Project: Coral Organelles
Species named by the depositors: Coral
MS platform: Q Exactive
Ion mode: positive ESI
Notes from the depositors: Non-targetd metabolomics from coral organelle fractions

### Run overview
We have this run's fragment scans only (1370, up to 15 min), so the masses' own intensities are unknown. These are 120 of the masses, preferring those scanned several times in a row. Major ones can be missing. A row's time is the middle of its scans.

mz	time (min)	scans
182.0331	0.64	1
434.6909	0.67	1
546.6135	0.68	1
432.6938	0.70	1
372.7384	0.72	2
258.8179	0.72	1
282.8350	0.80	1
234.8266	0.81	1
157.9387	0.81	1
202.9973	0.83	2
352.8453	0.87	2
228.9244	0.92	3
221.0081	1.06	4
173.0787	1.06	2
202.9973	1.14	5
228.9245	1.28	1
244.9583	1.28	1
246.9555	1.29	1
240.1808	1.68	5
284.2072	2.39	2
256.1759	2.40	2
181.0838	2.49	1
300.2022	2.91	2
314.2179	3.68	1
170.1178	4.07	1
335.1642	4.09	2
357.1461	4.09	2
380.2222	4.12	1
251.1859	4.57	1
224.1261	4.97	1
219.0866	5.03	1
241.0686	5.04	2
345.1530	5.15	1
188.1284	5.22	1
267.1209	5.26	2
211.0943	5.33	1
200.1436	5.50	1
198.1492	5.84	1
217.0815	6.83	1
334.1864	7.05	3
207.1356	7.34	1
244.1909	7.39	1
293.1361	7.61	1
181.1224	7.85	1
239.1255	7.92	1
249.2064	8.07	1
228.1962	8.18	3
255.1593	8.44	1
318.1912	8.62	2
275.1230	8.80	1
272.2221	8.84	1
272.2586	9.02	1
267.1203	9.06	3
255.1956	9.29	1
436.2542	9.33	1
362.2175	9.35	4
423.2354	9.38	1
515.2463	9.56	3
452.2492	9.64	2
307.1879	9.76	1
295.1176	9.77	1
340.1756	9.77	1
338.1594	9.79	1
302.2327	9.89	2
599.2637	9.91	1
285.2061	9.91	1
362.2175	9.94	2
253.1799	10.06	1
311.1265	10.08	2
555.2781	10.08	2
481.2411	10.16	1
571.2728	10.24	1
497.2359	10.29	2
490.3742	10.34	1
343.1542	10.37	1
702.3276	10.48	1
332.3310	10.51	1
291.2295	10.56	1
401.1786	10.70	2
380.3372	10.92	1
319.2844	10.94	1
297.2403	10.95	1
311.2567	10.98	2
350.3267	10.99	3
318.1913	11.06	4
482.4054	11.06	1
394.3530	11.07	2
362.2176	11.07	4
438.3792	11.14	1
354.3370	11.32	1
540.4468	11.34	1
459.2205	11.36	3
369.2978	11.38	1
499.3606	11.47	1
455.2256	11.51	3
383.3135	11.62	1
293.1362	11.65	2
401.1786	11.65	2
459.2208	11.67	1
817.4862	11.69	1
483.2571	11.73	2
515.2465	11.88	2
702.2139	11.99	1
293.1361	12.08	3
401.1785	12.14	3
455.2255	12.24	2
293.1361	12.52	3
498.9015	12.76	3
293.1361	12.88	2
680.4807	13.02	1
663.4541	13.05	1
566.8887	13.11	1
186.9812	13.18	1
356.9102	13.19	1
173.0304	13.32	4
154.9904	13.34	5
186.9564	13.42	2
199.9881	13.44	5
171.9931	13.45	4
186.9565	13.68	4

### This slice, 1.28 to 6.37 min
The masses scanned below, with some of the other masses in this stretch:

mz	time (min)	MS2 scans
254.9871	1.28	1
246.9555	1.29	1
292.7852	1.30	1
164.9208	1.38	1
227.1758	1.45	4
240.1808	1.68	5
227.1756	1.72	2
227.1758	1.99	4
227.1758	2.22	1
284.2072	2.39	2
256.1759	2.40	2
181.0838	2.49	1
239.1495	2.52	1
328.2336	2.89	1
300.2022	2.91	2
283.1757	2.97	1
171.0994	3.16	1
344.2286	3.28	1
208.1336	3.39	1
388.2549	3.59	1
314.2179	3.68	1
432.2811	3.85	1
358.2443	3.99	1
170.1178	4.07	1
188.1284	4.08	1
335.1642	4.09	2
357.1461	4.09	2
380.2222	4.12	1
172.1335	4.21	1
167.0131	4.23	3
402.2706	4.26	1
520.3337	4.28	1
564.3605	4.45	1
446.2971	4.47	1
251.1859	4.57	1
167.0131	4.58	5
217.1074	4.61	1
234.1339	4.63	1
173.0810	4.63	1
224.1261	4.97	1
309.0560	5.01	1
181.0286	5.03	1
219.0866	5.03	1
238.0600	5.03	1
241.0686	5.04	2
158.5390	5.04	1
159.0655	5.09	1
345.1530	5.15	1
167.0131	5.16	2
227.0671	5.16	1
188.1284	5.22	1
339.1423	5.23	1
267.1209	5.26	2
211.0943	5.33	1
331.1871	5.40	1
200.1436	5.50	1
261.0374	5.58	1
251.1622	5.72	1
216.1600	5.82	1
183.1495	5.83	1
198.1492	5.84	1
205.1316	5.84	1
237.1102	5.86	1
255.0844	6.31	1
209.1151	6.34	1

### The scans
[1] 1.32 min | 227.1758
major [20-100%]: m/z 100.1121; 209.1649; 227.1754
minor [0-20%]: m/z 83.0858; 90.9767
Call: Composition C12H23N2O2+; not identified further. (p = 1.00).
Fragment ions: 83.0858: C6H11+ | 100.1121: C6H14N+ | 209.1649: C12H21N2O+ (H2O lost) | 227.1754: precursor

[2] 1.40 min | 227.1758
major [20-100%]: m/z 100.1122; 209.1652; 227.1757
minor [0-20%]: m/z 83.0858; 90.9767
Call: Composition C12H23N2O2+; not identified further. (p = 1.00).
Fragment ions: 100.1122: C6H14N+ | 209.1652: C12H21N2O+ (H2O lost) | 227.1757: precursor

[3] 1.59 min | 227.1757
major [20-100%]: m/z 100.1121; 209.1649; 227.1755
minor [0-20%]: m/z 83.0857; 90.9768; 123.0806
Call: Composition C12H23N2O2+; not identified further. (p = 1.00).
Fragment ions: 83.0857: C6H11+ | 100.1121: C6H14N+ | 209.1649: C12H21N2O+ (H2O lost) | 227.1755: precursor

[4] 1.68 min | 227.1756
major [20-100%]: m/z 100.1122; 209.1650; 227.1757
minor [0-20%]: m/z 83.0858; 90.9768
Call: Composition C12H23N2O2+; not identified further. (p = 1.00).
Fragment ions: 83.0858: C6H11+ | 100.1122: C6H14N+ | 209.1650: C12H21N2O+ (H2O lost) | 227.1757: precursor

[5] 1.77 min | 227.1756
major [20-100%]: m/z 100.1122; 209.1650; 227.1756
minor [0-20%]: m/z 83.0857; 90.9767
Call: Composition C12H23N2O2+; not identified further. (p = 1.00).
Fragment ions: 83.0857: C6H11+ | 100.1122: C6H14N+ | 209.1650: C12H21N2O+ (H2O lost) | 227.1756: precursor

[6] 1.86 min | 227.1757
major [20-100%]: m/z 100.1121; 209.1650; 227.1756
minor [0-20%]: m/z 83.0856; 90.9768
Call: Composition C12H23N2O2+; not identified further. (p = 1.00).
Fragment ions: 100.1121: C6H14N+ | 209.1650: C12H21N2O+ (H2O lost) | 227.1756: precursor

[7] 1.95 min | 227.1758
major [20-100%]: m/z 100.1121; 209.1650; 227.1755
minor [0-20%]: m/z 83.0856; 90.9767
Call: Composition C12H23N2O2+; not identified further. (p = 1.00).
Fragment ions: 100.1121: C6H14N+ | 209.1650: C12H21N2O+ (H2O lost) | 227.1755: precursor

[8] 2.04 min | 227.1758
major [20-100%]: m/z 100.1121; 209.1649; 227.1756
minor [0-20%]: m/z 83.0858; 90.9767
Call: Composition C12H23N2O2+; not identified further. (p = 1.00).
Fragment ions: 100.1121: C6H14N+ | 209.1649: C12H21N2O+ (H2O lost) | 227.1756: precursor

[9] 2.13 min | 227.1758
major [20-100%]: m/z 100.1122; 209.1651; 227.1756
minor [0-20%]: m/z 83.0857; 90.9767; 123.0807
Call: Composition C12H23N2O2+; not identified further. (p = 1.00).
Fragment ions: 100.1122: C6H14N+ | 209.1651: C12H21N2O+ (H2O lost) | 227.1756: precursor

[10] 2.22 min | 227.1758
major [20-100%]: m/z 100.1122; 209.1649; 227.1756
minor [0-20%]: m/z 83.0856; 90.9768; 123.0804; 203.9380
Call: Composition C12H23N2O2+; not identified further. (p = 1.00).
Fragment ions: 100.1122: C6H14N+ | 209.1649: C12H21N2O+ (H2O lost) | 227.1756: precursor

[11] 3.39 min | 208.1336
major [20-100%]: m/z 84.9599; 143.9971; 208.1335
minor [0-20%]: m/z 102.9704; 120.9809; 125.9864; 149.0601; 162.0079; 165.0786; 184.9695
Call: Ion formula probably C12H18NO2+.

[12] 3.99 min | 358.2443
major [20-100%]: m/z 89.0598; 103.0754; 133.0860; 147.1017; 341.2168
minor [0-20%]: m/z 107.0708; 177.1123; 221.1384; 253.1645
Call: [M+NH4]+ of C15H32O8, probably COCCOCCOCCOCCOCCOCCOCCO. (p = 0.76). Class: Organooxygen compounds.
Fragment ions: 89.0598: C4H9O2+ | 103.0754: C5H11O2+ from *CCOCCOC | 133.0860: C6H13O3+ | 147.1017: C7H15O3+ from *CCOCCOCCOC | 177.1123: C8H17O4+ | 341.2168: C15H33O8+ (NH3 lost)
Candidates for C15H32O8 [M+NH4]+, with the chance of each: COCCOCCOCCOCCOCCOCCOCCO (0.76) | something else (0.24)

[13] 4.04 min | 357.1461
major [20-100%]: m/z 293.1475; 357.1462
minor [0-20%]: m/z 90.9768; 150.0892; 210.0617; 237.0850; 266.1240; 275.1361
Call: Ion formula probably C14H26N2NaO5S+. (p = 0.57).
Fragment ions: 150.0892: C7H13NNaO+ | 237.0850: C9H14N2NaO4+ | 293.1475: C13H22N2NaO4+ (CH4OS lost) | 357.1462: precursor

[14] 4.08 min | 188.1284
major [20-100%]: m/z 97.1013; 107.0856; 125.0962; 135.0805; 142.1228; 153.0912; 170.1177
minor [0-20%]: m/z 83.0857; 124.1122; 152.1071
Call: [M+H]+ of C9H17NO3; best candidate, uncertain: 9-amino-9-oxononanoic acid, NC(=O)CCCCCCCC(=O)O. (p = 0.53). Class: Fatty Acyls.
Fragment ions: 83.0857: C6H11+ | 97.1013: C7H13+ (C2H5NO3 lost) | 107.0856: C8H11+ | 124.1122: C8H14N+ (CH2O2 + H2O lost) | 125.0962: C8H13O+ (CH5NO2 lost) | 135.0805: C9H11O+ (2 H2O + NH3 lost) | 142.1228: C8H16NO+ (CH2O2 lost) | 152.1071: C9H14NO+ (2 H2O lost) | 153.0912: C9H13O2+ (H2O + NH3 lost) | 170.1177: C9H16NO2+ (H2O lost)
Candidates for C9H17NO3 [M+H]+, with the chance of each: 9-amino-9-oxononanoic acid, NC(=O)CCCCCCCC(=O)O (0.53) | 8-amino-7-oxononanoic acid, CC(N)C(=O)CCCCCC(=O)O (0.07) | 8-amino-2-methyl-8-oxooctanoic acid, CC(CCCCCC(N)=O)C(=O)O (0.05) | something else (0.35)

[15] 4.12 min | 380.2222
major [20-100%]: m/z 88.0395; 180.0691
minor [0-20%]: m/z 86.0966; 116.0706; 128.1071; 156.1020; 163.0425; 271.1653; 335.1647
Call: Candidate ion formulas, none certain: C16H34N3O5S+ 0.68. Top candidate: [M+H]+ of C16H33N3O5S. If C16H34N3O5S+: fragments: 335.1647 C14H27N2O5S+, 271.1653 C13H23N2O4+, 180.0691 C6H14NO3S+, 163.0425 C6H11O3S+, 128.1071 C7H14NO+, 116.0706 C5H10NO2+, 88.0395 C3H6NO2+, 86.0966 C5H12N+.

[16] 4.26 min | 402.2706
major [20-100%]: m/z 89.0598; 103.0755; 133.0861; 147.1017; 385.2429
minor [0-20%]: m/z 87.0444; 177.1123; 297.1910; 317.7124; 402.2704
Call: [M+NH4]+ of C17H36O9, probably COCCOCCOCCOCCOCCOCCOCCOCCO. (p = 0.77). Class: Organooxygen compounds.
Fragment ions: 89.0598: C4H9O2+ | 103.0755: C5H11O2+ from *CCOCCOC | 133.0861: C6H13O3+ | 147.1017: C7H15O3+ from *CCOCCOCCOC | 177.1123: C8H17O4+ | 385.2429: C17H37O9+ (NH3 lost) | 402.2704: precursor
Candidates for C17H36O9 [M+NH4]+, with the chance of each: COCCOCCOCCOCCOCCOCCOCCOCCO (0.77) | something else (0.23)

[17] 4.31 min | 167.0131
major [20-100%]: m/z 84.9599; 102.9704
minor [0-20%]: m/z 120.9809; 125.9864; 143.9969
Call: Likely inorganic or metal-containing ion. (p = 0.80)

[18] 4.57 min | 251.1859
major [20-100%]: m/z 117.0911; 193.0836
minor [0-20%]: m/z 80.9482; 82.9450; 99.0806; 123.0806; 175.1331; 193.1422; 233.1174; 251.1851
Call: Likely formula C12H26O5 ([M+H]+, ion C12H27O5+).

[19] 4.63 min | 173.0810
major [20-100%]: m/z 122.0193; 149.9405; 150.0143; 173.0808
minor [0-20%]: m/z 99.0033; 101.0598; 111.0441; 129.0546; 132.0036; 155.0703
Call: Ion formula probably C8H13O4+. May be an in-source fragment. Much of the strong signal is not assigned to this ion.

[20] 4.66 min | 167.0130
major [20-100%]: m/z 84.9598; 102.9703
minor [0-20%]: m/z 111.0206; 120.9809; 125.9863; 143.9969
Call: Likely inorganic or metal-containing ion. (p = 0.80)

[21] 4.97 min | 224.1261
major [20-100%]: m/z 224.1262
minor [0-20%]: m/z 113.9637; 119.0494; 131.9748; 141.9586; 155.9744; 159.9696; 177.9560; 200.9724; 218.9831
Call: Likely inorganic or metal-containing ion. (p = 0.80)

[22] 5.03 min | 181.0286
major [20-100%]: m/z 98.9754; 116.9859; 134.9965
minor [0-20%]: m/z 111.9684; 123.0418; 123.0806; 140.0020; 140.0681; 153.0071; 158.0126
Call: Reads as calcium adduct ion (CaC6H9N2O2+). (p = 0.89)

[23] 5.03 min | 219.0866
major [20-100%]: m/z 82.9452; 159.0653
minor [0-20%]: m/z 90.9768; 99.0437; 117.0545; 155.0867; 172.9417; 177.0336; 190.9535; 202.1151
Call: [M+H]+ of C9H14O6, probably triacetin, CC(=O)OCC(COC(C)=O)OC(C)=O. (p = 0.71).
Fragment ions: 117.0545: C5H9O3+ | 159.0653: C7H11O4+ (C2H4O2 lost)
Candidates for C9H14O6 [M+H]+, with the chance of each: triacetin, CC(=O)OCC(COC(C)=O)OC(C)=O (0.71) | 2,2-diacetyloxypropyl acetate, CC(=O)OCC(C)(OC(C)=O)OC(C)=O (0.07) | 1,1-diacetyloxypropan-2-yl acetate, CC(=O)OC(C)C(OC(C)=O)OC(C)=O (0.07) | [2-acetyloxy-2-(2-oxopropoxy)ethyl] acetate, CC(=O)COC(COC(C)=O)OC(C)=O (0.03) | something else (0.12)

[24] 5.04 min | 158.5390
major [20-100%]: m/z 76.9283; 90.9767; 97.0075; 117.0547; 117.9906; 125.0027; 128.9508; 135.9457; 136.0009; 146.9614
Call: Likely inorganic or metal-containing ion. (p = 0.80)

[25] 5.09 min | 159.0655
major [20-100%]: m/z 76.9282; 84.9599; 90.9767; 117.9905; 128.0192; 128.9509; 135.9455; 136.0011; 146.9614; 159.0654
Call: Ion formula probably C7H11O4+. A better scan would help confirm this. Much of the strong signal is not assigned to this ion.

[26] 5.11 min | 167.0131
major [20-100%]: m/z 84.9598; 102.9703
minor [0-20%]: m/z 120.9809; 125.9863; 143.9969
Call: Likely inorganic or metal-containing ion. (p = 0.80)

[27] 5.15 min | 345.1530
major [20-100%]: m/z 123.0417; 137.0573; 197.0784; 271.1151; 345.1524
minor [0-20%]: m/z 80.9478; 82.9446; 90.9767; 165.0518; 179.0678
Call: Candidate ion formulas, none certain: C14H26NaO8+ 0.18.

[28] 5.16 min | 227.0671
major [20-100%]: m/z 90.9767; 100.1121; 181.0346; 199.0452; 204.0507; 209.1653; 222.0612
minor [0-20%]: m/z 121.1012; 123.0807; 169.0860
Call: Unknown.

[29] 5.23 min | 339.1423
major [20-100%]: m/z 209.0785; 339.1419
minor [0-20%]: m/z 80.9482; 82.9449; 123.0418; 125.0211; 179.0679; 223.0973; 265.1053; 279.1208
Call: Likely formula C15H24O7 ([M+Na]+, ion C15H24NaO7+). A better scan would help confirm this. (p = 0.88).
Fragment ions: 125.0211: C4H6NaO3+ | 179.0679: C8H12NaO3+ | 209.0785: C9H14NaO4+ | 223.0973: C12H15O4+ | 265.1053: C12H18NaO5+ (C3H6O2 lost) | 279.1208: C13H20NaO5+ (C2H4O2 lost) | 339.1419: precursor

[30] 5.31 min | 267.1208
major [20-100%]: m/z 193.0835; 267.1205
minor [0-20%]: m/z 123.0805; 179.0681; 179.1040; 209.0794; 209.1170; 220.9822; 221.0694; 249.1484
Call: Likely formula C12H20O5 ([M+Na]+, ion C12H20NaO5+). (p = 0.83).
Fragment ions: 179.0681: C8H12NaO3+ (C4H8O2 lost) | 179.1040: C9H16NaO2+ (C3H4O3 lost) | 193.0835: C9H14NaO3+ (C3H6O2 lost) | 209.0794: C9H14NaO4+ (C3H6O lost) | 209.1170: C12H17O3+ | 267.1205: precursor

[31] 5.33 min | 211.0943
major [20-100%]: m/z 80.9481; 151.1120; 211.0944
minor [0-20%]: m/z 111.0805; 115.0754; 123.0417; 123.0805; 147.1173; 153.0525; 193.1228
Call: Ion formula probably C9H16NaO4+.

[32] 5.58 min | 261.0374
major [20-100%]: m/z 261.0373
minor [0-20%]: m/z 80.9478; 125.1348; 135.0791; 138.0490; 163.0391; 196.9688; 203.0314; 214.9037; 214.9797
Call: Ion formula probably C11H10NaO6+. (p = 0.51).
Fragment ions: 163.0391: C9H7O3+ (C2H3NaO3 lost) | 203.0314: C9H8NaO4+ (C2H2O2 lost) | 261.0373: precursor

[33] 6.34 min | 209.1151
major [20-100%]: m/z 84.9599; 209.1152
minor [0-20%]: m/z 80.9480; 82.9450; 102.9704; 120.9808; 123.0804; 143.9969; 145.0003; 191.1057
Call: Ion formula probably C10H18NaO3+. This spectrum alone may not be enough to confirm it.

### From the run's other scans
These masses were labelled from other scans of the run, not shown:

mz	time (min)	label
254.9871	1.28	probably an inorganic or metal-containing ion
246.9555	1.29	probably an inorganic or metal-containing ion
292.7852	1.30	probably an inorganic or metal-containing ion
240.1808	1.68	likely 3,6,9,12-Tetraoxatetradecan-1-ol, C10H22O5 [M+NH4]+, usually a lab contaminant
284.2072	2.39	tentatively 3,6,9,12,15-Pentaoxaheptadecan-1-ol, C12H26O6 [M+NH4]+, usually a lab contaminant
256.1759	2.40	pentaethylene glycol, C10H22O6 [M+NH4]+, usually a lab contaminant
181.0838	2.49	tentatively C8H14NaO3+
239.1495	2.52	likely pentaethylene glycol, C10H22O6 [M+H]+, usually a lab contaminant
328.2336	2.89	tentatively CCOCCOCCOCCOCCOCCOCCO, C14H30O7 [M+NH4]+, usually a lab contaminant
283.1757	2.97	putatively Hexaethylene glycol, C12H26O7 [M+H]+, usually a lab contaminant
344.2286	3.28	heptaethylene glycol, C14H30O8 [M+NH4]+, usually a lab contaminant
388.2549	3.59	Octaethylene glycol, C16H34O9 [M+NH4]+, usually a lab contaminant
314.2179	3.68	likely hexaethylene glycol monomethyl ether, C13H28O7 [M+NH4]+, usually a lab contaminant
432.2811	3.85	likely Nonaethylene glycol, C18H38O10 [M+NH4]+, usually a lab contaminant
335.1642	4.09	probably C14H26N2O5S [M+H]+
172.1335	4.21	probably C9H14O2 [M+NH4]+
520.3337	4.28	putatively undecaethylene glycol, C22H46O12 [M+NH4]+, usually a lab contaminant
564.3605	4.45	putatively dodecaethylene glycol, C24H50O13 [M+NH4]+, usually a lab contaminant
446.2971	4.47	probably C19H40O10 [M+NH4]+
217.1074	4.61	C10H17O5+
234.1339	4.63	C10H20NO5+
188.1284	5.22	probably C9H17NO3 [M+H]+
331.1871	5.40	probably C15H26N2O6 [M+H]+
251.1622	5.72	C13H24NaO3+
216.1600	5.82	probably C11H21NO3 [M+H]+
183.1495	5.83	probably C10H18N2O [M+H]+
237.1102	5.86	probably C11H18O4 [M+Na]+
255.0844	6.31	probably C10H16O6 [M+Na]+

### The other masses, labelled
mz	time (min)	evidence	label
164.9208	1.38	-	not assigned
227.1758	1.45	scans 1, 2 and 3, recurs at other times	C12H23N2O2+ (perhaps background, or a peak's tail)
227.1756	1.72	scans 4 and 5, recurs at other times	C12H23N2O2+ (perhaps background, or a peak's tail)
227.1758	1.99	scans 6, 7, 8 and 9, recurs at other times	C12H23N2O2+ (perhaps background, or a peak's tail)
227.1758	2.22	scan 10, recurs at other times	C12H23N2O2+ (perhaps background, or a peak's tail)
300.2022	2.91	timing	probably [M+NH4]+ of the molecule that gives 283.1757 (putatively Hexaethylene glycol), usually a lab contaminant
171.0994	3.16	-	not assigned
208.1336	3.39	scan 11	tentatively C12H18NO2+
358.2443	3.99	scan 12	likely COCCOCCOCCOCCOCCOCCOCCO, C15H32O8 [M+NH4]+, usually a lab contaminant
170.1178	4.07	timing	probably [M+H-H2O]+ of the molecule that gives 188.1284 (tentatively 9-amino-9-oxononanoic acid)
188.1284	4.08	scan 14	tentatively 9-amino-9-oxononanoic acid, C9H17NO3 [M+H]+
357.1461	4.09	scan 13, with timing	probably [M+Na]+ of the molecule that gives 335.1642 (C14H26N2O5S)
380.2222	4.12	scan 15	not assigned
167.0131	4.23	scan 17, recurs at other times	probably an inorganic or metal-containing ion (perhaps background, or a peak's tail)
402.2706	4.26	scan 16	likely COCCOCCOCCOCCOCCOCCOCCOCCO, C17H36O9 [M+NH4]+, usually a lab contaminant
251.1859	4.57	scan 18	probably C12H26O5 [M+H]+
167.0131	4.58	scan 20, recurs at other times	probably an inorganic or metal-containing ion (perhaps background, or a peak's tail)
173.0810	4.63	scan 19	tentatively C8H13O4+ (the spectrum may be mixed)
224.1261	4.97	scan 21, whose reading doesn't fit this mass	not assigned
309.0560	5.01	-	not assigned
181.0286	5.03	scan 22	probably a calcium adduct ion
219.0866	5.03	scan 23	likely triacetin, C9H14O6 [M+H]+
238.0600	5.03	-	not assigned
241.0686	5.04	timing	probably [M+Na]+ of the molecule that gives 219.0866 (likely triacetin)
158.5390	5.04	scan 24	probably an inorganic or metal-containing ion
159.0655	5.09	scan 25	tentatively C7H11O4+ (the spectrum may be mixed)
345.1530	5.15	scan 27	not assigned
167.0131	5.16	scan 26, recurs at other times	probably an inorganic or metal-containing ion (perhaps background, or a peak's tail)
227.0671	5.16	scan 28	not assigned
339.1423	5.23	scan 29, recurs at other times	probably C15H24O7 [M+Na]+ (perhaps background, or a peak's tail)
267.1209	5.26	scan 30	probably C12H20O5 [M+Na]+
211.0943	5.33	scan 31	tentatively C9H16NaO4+
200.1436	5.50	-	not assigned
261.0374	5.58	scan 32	tentatively C11H10NaO6+
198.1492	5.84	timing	probably [M+H-H2O]+ of the molecule that gives 216.1600 (C11H21NO3)
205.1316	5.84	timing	probably [M+Na]+ of the molecule that gives 183.1495 (C10H18N2O)
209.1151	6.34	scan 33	tentatively C10H18NaO3+

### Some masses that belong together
- At 2.97 min, 2 masses probably come from one molecule, putatively Hexaethylene glycol (C12H26O7), usually a lab contaminant: 283.1757 [M+H]+ and 300.2022 [M+NH4]+.
- At 4.08 min, 2 masses probably come from one molecule, tentatively 9-amino-9-oxononanoic acid (C9H17NO3): 188.1284 [M+H]+ and 170.1178 [M+H-H2O]+.
- At 4.09 min, 2 masses probably come from one molecule, C14H26N2O5S: 335.1642 [M+H]+ and 357.1461 [M+Na]+.
- At 5.03 min, 2 masses probably come from one molecule, likely triacetin (C9H14O6): 219.0866 [M+H]+ and 241.0686 [M+Na]+.
- At 5.82 min, 2 masses probably come from one molecule, C11H21NO3: 216.1600 [M+H]+ and 198.1492 [M+H-H2O]+.
- At 5.83 min, 2 masses probably come from one molecule, C10H18N2O: 183.1495 [M+H]+ and 205.1316 [M+Na]+.